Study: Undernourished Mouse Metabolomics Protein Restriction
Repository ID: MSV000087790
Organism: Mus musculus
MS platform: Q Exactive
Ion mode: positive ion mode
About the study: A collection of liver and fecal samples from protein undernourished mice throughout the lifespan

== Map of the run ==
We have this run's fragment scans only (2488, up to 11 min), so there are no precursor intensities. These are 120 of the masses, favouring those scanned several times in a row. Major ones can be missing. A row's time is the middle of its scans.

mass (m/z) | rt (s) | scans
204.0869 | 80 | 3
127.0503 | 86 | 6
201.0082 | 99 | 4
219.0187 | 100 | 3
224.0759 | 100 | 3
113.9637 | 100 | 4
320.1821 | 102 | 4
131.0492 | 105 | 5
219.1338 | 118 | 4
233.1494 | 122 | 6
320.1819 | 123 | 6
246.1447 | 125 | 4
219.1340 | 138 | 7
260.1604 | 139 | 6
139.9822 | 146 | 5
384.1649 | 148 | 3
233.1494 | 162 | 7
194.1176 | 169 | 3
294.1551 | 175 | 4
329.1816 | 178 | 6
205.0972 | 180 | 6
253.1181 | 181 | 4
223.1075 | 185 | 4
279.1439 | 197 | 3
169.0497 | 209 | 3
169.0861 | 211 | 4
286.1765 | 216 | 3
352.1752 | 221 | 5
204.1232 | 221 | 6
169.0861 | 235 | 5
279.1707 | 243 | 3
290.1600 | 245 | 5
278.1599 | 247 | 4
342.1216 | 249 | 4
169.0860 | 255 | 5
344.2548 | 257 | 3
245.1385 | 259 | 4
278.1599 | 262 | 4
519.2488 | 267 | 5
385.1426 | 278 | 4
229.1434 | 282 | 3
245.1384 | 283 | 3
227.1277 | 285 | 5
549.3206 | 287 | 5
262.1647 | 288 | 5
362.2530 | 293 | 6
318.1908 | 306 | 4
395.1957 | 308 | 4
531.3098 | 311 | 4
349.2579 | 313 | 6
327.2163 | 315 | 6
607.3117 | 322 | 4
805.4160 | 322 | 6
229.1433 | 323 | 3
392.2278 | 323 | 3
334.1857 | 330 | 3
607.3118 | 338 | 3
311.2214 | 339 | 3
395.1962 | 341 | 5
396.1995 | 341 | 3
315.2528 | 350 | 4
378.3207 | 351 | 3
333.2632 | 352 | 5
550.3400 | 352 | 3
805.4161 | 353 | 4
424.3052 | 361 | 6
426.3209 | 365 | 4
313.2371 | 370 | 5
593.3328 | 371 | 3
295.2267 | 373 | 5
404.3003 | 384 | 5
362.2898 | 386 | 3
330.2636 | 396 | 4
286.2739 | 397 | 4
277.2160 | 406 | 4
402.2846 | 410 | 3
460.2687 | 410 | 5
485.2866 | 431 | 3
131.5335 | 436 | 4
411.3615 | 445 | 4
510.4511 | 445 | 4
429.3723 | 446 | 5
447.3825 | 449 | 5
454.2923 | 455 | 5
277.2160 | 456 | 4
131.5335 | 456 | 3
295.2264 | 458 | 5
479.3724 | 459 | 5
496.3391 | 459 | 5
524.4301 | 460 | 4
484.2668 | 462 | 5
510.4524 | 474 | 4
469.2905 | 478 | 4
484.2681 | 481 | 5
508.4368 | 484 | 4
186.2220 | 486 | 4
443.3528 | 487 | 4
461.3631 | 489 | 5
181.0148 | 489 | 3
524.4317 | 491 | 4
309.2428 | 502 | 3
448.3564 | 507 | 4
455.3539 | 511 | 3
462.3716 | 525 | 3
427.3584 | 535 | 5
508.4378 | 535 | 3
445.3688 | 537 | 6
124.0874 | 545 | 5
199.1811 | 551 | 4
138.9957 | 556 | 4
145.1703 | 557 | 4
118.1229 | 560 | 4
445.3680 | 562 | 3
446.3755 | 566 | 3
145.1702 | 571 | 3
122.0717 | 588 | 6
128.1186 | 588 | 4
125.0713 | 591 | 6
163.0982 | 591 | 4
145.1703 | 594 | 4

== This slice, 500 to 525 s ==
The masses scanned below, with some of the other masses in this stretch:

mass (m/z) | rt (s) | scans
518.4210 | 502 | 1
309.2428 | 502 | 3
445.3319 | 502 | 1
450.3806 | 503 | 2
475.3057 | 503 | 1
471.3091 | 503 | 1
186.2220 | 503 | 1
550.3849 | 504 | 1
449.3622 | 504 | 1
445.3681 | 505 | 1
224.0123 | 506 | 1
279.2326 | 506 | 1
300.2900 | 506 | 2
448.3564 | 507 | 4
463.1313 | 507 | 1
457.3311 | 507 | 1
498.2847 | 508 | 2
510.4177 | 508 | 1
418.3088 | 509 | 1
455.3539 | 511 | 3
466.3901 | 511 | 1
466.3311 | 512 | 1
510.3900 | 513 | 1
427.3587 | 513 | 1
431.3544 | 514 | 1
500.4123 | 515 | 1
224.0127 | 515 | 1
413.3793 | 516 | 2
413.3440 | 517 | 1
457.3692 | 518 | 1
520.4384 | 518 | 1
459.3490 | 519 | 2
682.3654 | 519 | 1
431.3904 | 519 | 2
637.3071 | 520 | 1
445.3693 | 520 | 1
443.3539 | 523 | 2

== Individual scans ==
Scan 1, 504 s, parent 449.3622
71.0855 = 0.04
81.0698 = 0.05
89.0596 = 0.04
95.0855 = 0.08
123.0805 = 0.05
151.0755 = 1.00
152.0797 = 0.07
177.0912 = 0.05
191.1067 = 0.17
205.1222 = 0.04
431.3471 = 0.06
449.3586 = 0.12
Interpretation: Best ion formula, uncertain: C28H49O4+. (p = 0.69).
Assigned peaks:
m/z 71.0855 C5H11+
m/z 81.0698 C6H9+
m/z 95.0855 C7H11+
m/z 123.0805 C8H11O+
m/z 151.0755 C9H11O2+
m/z 177.0912 C11H13O2+
m/z 191.1067 C12H15O2+
m/z 205.1222 C13H17O2+
m/z 449.3586 C28H49O4+ (precursor)

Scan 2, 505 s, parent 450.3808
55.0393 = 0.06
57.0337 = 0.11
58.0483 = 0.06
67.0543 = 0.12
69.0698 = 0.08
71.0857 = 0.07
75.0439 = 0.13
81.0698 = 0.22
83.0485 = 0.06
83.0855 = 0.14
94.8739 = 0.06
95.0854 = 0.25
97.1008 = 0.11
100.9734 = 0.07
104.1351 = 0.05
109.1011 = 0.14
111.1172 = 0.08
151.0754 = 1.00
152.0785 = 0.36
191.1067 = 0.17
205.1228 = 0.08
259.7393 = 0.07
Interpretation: Best ion formula, uncertain: C24H52NO6+. This scan alone may not settle the call. (p = 0.74).
Assigned peaks:
m/z 57.0337 C3H5O+
m/z 67.0543 C5H7+
m/z 69.0698 C5H9+
m/z 71.0857 C5H11+
m/z 75.0439 C3H7O2+
m/z 81.0698 C6H9+
m/z 83.0485 C5H7O+
m/z 83.0855 C6H11+
m/z 95.0854 C7H11+
m/z 97.1008 C7H13+
m/z 109.1011 C8H13+
m/z 111.1172 C8H15+
m/z 151.0754 C9H11O2+
m/z 191.1067 C12H15O2+
m/z 205.1228 C13H17O2+

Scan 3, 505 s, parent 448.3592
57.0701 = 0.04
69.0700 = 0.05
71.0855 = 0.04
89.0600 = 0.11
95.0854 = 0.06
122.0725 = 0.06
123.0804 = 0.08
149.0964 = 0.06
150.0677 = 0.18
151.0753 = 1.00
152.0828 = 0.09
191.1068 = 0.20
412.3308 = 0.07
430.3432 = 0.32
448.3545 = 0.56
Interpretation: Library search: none. No confident formula. Fragments with one fitting formula: 149.0964 C10H13O+, 123.0804 C8H11O+, 95.0854 C7H11+, 89.0600 C4H9O2+, 69.0700 C5H9+.

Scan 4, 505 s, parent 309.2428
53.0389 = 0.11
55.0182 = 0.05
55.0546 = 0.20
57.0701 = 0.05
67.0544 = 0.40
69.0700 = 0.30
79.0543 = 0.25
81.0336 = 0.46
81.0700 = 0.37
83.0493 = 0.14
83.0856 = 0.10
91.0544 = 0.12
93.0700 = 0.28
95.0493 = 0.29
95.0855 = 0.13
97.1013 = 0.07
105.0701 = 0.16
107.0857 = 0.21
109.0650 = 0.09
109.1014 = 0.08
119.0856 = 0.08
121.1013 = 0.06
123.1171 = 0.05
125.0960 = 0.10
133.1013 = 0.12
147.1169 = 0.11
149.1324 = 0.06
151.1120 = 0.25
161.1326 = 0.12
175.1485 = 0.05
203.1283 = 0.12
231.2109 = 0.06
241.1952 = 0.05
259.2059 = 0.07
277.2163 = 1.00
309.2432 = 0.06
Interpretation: Tentatively the lipid FA 18:3;O methyl ester (C19H32O3, [M+H]+). (p = 0.63).
Assigned peaks:
m/z 53.0389 C4H5+
m/z 55.0182 C3H3O+
m/z 55.0546 C4H7+
m/z 57.0701 C4H9+
m/z 67.0544 C5H7+
m/z 69.0700 C5H9+
m/z 79.0543 C6H7+
m/z 81.0336 C5H5O+
m/z 81.0700 C6H9+
m/z 83.0493 C5H7O+
m/z 83.0856 C6H11+
m/z 91.0544 C7H7+
m/z 93.0700 C7H9+
m/z 95.0493 C6H7O+
m/z 95.0855 C7H11+
m/z 97.1013 C7H13+
m/z 105.0701 C8H9+
m/z 107.0857 C8H11+
m/z 109.0650 C7H9O+
m/z 109.1014 C8H13+
m/z 119.0856 C9H11+ (loss of C10H22O3)
m/z 121.1013 C9H13+ (loss of C10H20O3)
m/z 123.1171 C9H15+ (loss of C10H18O3)
m/z 125.0960 C8H13O+ (loss of C11H20O2)
m/z 133.1013 C10H13+ (loss of C9H20O3)
m/z 147.1169 C11H15+ (loss of C8H18O3)
m/z 149.1324 C11H17+ (loss of C8H16O3)
m/z 151.1120 C10H15O+ (loss of C9H18O2)
m/z 161.1326 C12H17+ (loss of C7H16O3)
m/z 175.1485 C13H19+ (loss of C6H14O3)
m/z 231.2109 C17H27+ (loss of C2H6O3)
m/z 241.1952 C18H25+
m/z 259.2059 C18H27O+
m/z 277.2163 C18H29O2+ (loss of CH4O)
m/z 309.2432 C19H33O3+ (precursor)

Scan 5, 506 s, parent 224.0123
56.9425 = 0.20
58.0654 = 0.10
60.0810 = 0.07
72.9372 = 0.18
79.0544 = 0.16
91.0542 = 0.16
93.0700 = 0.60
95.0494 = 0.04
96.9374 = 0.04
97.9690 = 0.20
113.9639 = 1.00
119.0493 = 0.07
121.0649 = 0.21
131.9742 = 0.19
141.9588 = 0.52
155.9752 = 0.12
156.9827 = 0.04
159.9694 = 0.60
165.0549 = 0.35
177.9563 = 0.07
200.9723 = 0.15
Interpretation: Likely inorganic or metal-containing ion. (p = 0.80)

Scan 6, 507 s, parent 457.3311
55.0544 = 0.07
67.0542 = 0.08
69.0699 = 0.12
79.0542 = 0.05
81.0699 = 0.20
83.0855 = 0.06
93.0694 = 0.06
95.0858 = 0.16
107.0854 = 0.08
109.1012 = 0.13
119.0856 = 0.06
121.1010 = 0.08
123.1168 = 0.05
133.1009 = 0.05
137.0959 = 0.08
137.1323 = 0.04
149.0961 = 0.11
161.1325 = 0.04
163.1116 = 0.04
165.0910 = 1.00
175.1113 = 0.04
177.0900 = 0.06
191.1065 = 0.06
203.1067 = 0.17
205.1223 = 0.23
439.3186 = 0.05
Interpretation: Composition C29H45O4+; not identified further. (p = 1.00). Likely class: Prenol lipids.
Assigned peaks:
m/z 55.0544 C4H7+
m/z 67.0542 C5H7+
m/z 69.0699 C5H9+
m/z 79.0542 C6H7+
m/z 81.0699 C6H9+
m/z 83.0855 C6H11+
m/z 93.0694 C7H9+
m/z 95.0858 C7H11+
m/z 107.0854 C8H11+
m/z 109.1012 C8H13+
m/z 119.0856 C9H11+
m/z 121.1010 C9H13+
m/z 123.1168 C9H15+
m/z 133.1009 C10H13+
m/z 137.0959 C9H13O+
m/z 137.1323 C10H17+
m/z 149.0961 C10H13O+
m/z 161.1325 C12H17+
m/z 163.1116 C11H15O+
m/z 165.0910 C10H13O2+
m/z 175.1113 C12H15O+
m/z 177.0900 C11H13O2+
m/z 191.1065 C12H15O2+
m/z 203.1067 C13H15O2+
m/z 205.1223 C13H17O2+
m/z 439.3186 C29H43O3+ (loss of H2O)

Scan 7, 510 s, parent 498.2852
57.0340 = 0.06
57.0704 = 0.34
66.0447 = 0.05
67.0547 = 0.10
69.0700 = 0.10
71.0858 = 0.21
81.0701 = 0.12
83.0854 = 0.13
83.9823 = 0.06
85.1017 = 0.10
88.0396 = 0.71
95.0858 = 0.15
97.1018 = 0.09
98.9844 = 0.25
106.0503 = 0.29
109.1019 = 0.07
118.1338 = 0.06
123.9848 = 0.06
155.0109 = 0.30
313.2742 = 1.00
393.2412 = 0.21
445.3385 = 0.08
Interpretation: Tentatively the lipid LPS 16:0 (C22H44NO9P, [M+H]+). (p = 0.60).
Assigned peaks:
m/z 57.0340 C3H5O+
m/z 57.0704 C4H9+
m/z 67.0547 C5H7+
m/z 69.0700 C5H9+
m/z 71.0858 C5H11+
m/z 81.0701 C6H9+
m/z 83.0854 C6H11+
m/z 85.1017 C6H13+
m/z 88.0396 C3H6NO2+
m/z 95.0858 C7H11+
m/z 97.1018 C7H13+
m/z 98.9844 H4O4P+
m/z 106.0503 C3H8NO3+
m/z 109.1019 C8H13+
m/z 155.0109 C3H8O5P+
m/z 313.2742 C19H37O3+ (loss of C3H8NO6P)
m/z 393.2412 C19H38O6P+ (loss of C3H7NO3)

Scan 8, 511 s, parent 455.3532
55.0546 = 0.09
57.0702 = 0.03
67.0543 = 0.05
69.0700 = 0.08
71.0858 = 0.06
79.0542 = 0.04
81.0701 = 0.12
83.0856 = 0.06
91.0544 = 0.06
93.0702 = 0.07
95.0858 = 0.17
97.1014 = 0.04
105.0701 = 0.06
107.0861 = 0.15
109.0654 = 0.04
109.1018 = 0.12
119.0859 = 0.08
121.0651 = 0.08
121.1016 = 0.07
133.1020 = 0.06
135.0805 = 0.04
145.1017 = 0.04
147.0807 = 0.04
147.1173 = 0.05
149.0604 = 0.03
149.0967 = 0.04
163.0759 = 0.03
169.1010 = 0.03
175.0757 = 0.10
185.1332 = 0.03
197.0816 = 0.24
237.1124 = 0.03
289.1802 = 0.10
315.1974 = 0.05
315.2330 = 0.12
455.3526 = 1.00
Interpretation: Composition C30H47O3+; not identified further. (p = 1.00).
Assigned peaks:
m/z 55.0546 C4H7+
m/z 57.0702 C4H9+
m/z 67.0543 C5H7+
m/z 69.0700 C5H9+
m/z 71.0858 C5H11+
m/z 79.0542 C6H7+
m/z 81.0701 C6H9+
m/z 83.0856 C6H11+
m/z 91.0544 C7H7+
m/z 93.0702 C7H9+
m/z 95.0858 C7H11+
m/z 97.1014 C7H13+
m/z 105.0701 C8H9+
m/z 107.0861 C8H11+
m/z 109.0654 C7H9O+
m/z 109.1018 C8H13+
m/z 119.0859 C9H11+
m/z 121.0651 C8H9O+
m/z 121.1016 C9H13+
m/z 135.0805 C9H11O+
m/z 145.1017 C11H13+
m/z 147.0807 C10H11O+
m/z 147.1173 C11H15+
m/z 149.0604 C9H9O2+
m/z 149.0967 C10H13O+
m/z 163.0759 C10H11O2+
m/z 169.1010 C13H13+
m/z 175.0757 C11H11O2+
m/z 185.1332 C14H17+
m/z 289.1802 C18H25O3+ (loss of C12H22)
m/z 315.2330 C21H31O2+ (loss of C9H16O)
m/z 455.3526 C30H47O3+ (precursor)

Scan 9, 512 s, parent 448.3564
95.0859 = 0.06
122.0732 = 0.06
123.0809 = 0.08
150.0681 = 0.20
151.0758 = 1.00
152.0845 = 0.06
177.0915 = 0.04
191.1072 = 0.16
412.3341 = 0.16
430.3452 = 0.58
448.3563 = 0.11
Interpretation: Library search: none. No confident formula. Precursor loses H2O to 430.3452, 2 H2O to 412.3341. Fragments with one fitting formula: 151.0758 C9H11O2+, 123.0809 C8H11O+, 95.0859 C7H11+.

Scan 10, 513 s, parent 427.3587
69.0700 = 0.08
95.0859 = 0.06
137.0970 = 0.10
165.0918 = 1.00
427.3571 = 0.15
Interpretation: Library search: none. No confident formula. Fragments with one fitting formula: 95.0859 C7H11+, 69.0700 C5H9+.

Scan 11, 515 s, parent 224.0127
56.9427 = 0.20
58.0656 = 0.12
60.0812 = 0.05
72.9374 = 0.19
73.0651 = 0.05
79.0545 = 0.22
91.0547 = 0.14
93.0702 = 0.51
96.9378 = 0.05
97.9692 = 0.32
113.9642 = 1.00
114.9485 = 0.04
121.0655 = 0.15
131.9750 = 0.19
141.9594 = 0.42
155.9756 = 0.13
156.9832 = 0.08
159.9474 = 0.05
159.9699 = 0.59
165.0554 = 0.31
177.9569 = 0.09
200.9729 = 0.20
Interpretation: Likely inorganic or metal-containing ion. (p = 0.80)

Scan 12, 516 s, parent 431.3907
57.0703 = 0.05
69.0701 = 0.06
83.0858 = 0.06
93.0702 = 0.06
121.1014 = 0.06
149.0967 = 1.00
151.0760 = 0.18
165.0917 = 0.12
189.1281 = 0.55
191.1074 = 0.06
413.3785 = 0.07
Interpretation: [M+H]+ of C29H50O2; a weak lead is alpha-Tocopherol, Cc1c(C)c2c(c(C)c1O)CCC(C)(CCCC(C)CCCC(C)CCCC(C)C)O2 or something close to it. (p = 0.59). Likely class: Prenol lipids.
Assigned peaks:
m/z 57.0703 C4H9+
m/z 69.0701 C5H9+
m/z 83.0858 C6H11+
m/z 93.0702 C7H9+
m/z 121.1014 C9H13+
m/z 149.0967 C10H13O+
m/z 151.0760 C9H11O2+
m/z 165.0917 C10H13O2+
m/z 189.1281 C13H17O+
m/z 413.3785 C29H49O+ (loss of H2O)
Candidates for C29H50O2 [M+H]+, with the chance of each:
alpha-Tocopherol, Cc1c(C)c2c(c(C)c1O)CCC(C)(CCCC(C)CCCC(C)CCCC(C)C)O2, p=0.06
Cc1cc(C)c2c(c1C)OC(C)(CCCC(C)CCCC(C)CCCC(C)C)C(O)C2, p=0.06
Cc1cc(C)c2c(c1C)OC(C)(CCCC(C)CCCC(C)CCCC(C)CO)CC2 (in silico), p=0.06
Cc1c(C)c2c(c(C)c1O)CC(C)(CCCC(C)CCCC(C)CCCC(C)C)OC2, p=0.04
something else, p=0.78

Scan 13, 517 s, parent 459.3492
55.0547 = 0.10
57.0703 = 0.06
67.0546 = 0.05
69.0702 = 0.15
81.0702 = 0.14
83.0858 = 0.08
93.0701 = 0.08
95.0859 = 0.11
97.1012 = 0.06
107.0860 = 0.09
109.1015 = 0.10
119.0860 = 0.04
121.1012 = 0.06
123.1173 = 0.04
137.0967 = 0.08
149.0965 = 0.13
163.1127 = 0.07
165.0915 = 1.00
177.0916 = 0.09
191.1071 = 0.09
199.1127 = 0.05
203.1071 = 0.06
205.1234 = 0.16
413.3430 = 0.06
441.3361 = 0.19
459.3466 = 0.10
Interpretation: Likely formula C29H46O4 ([M+H]+, ion C29H47O4+). (p = 0.72). Likely class: Prenol lipids.
Assigned peaks:
m/z 55.0547 C4H7+
m/z 57.0703 C4H9+
m/z 67.0546 C5H7+
m/z 69.0702 C5H9+
m/z 81.0702 C6H9+
m/z 83.0858 C6H11+
m/z 93.0701 C7H9+
m/z 95.0859 C7H11+
m/z 97.1012 C7H13+
m/z 107.0860 C8H11+
m/z 109.1015 C8H13+
m/z 119.0860 C9H11+
m/z 121.1012 C9H13+
m/z 123.1173 C9H15+
m/z 137.0967 C9H13O+
m/z 149.0965 C10H13O+
m/z 165.0915 C10H13O2+
m/z 177.0916 C11H13O2+
m/z 191.1071 C12H15O2+
m/z 203.1071 C13H15O2+
m/z 441.3361 C29H45O3+ (loss of H2O)
m/z 459.3466 C29H47O4+ (precursor)
Candidates for C29H46O4 [M+H]+, with the chance of each:
CC(=CCCC(C)CCCC(C)CCCC1(C)CCc2c(C)c(O)c(C)c(C)c2O1)C(=O)O (in silico), p=0.14
Cc1c(C)c2c(c(C=O)c1O)CCC(C)(C(=O)CCC(C)CCCC(C)CCCC(C)C)O2, p=0.10
something else, p=0.76

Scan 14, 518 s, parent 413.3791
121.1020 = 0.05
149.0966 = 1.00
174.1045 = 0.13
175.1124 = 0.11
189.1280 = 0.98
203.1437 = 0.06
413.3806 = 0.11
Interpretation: Elutes with scan 12, and together they fit one molecule, C29H50O2, as [M+H]+ there and [M+H-H2O]+ here. [M+H-H2O]+ of C29H50O2; a weak lead is alpha-Tocopherol, Cc1c(C)c2c(c(C)c1O)CCC(C)(CCCC(C)CCCC(C)CCCC(C)C)O2 or something close to it. (p = 0.61). Likely class: Prenol lipids.
Assigned peaks:
m/z 149.0966 C10H13O+
m/z 174.1045 C12H14O+•
m/z 175.1124 C12H15O+
m/z 189.1280 C13H17O+
m/z 203.1437 C14H19O+
m/z 413.3806 C29H49O+ (precursor)

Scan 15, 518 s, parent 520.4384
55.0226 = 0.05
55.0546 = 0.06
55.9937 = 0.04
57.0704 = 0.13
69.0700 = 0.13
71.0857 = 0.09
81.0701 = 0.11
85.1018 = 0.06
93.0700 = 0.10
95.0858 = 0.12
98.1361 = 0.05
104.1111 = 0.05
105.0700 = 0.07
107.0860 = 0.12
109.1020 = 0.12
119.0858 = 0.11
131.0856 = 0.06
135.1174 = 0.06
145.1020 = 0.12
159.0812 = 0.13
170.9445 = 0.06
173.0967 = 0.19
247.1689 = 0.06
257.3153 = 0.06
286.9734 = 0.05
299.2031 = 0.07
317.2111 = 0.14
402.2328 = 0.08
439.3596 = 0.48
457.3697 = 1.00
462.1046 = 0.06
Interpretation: Likely formula C32H54O4 ([M+NH4]+, ion C32H58NO4+).

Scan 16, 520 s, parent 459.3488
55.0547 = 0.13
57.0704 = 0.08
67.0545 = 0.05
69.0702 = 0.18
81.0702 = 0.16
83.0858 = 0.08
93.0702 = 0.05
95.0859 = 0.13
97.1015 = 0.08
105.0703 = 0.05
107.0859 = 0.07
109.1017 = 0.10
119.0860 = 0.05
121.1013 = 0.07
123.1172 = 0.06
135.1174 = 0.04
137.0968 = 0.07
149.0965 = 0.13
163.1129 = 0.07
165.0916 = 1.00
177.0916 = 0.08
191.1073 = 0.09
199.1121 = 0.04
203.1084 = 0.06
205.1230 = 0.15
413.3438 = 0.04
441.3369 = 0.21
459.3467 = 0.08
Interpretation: Likely formula C29H46O4 ([M+H]+, ion C29H47O4+). (p = 0.72). Likely class: Prenol lipids.
Assigned peaks:
m/z 55.0547 C4H7+
m/z 57.0704 C4H9+
m/z 67.0545 C5H7+
m/z 69.0702 C5H9+
m/z 81.0702 C6H9+
m/z 83.0858 C6H11+
m/z 93.0702 C7H9+
m/z 95.0859 C7H11+
m/z 97.1015 C7H13+
m/z 105.0703 C8H9+
m/z 107.0859 C8H11+
m/z 109.1017 C8H13+
m/z 119.0860 C9H11+
m/z 121.1013 C9H13+
m/z 123.1172 C9H15+
m/z 135.1174 C10H15+
m/z 137.0968 C9H13O+
m/z 149.0965 C10H13O+
m/z 165.0916 C10H13O2+
m/z 177.0916 C11H13O2+
m/z 191.1073 C12H15O2+
m/z 199.1121 C14H15O+
m/z 205.1230 C13H17O2+
m/z 441.3369 C29H45O3+ (loss of H2O)
m/z 459.3467 C29H47O4+ (precursor)
Candidates for C29H46O4 [M+H]+, with the chance of each:
CC(=CCCC(C)CCCC(C)CCCC1(C)CCc2c(C)c(O)c(C)c(C)c2O1)C(=O)O (in silico), p=0.14
Cc1c(C)c2c(c(C=O)c1O)CCC(C)(C(=O)CCC(C)CCCC(C)CCCC(C)C)O2, p=0.10
something else, p=0.76

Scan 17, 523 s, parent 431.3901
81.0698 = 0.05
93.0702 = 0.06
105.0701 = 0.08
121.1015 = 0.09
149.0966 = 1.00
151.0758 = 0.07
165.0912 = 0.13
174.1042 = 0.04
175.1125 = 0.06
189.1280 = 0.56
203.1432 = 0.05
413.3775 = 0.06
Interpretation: Best ion formula, uncertain: C29H51O2+. This scan alone may not settle the call. (p = 0.78).
Assigned peaks:
m/z 81.0698 C6H9+
m/z 93.0702 C7H9+
m/z 105.0701 C8H9+
m/z 121.1015 C9H13+
m/z 149.0966 C10H13O+
m/z 151.0758 C9H11O2+
m/z 165.0912 C10H13O2+
m/z 189.1280 C13H17O+
m/z 203.1432 C14H19O+
m/z 413.3775 C29H49O+ (loss of H2O)
Candidates for C29H50O2 [M+H]+, with the chance of each:
alpha-Tocopherol, Cc1c(C)c2c(c(C)c1O)CCC(C)(CCCC(C)CCCC(C)CCCC(C)C)O2, p=0.08
Cc1c(C)c2c(c(C)c1O)CC(C)(CCCC(C)CCCC(C)CCCC(C)C)OC2, p=0.04
COc1cc2c(c(C)c1C)OC(C)(CCCC(C)CCCC(C)CCCC(C)C)CC2, p=0.03
something else, p=0.85

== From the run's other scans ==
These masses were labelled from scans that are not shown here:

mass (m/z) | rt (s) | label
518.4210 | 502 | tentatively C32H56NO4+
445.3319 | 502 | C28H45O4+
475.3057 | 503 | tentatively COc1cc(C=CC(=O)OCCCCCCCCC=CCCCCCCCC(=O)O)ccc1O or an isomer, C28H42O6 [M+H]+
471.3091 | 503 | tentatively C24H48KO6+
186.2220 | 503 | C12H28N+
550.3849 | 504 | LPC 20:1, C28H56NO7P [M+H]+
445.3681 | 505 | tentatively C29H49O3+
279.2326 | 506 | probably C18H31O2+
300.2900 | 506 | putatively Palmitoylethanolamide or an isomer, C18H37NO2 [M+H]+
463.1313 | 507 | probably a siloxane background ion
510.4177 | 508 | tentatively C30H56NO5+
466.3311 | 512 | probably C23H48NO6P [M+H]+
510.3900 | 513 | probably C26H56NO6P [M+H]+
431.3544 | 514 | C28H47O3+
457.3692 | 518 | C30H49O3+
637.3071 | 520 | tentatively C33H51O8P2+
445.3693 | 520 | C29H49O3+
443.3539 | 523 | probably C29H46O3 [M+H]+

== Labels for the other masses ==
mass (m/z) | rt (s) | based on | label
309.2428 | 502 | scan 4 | tentatively FA 18:3;O methyl ester, C19H32O3 [M+H]+
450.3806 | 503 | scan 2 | tentatively C24H52NO6+
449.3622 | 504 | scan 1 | tentatively C28H49O4+
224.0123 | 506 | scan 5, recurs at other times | probably an inorganic or metal-containing ion (perhaps background, or a peak's tail)
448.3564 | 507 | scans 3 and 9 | no label
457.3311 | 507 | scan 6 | C29H45O4+
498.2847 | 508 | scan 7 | tentatively LPS 16:0, C22H44NO9P [M+H]+
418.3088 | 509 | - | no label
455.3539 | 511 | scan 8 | C30H47O3+
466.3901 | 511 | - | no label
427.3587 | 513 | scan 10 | no label
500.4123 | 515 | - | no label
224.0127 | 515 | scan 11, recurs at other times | probably an inorganic or metal-containing ion (perhaps background, or a peak's tail)
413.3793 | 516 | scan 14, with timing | probably [M+H-H2O]+ of the molecule that gives 431.3904 (tentatively alpha-Tocopherol or an isomer)
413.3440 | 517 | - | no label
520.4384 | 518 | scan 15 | probably C32H54O4 [M+NH4]+
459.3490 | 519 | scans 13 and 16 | probably C29H46O4 [M+H]+
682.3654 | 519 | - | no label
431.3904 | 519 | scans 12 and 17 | tentatively alpha-Tocopherol or an isomer, C29H50O2 [M+H]+

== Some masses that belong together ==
- At 519 s, 2 masses probably come from one molecule, tentatively alpha-Tocopherol or an isomer (C29H50O2): 431.3904 [M+H]+ and 413.3793 [M+H-H2O]+.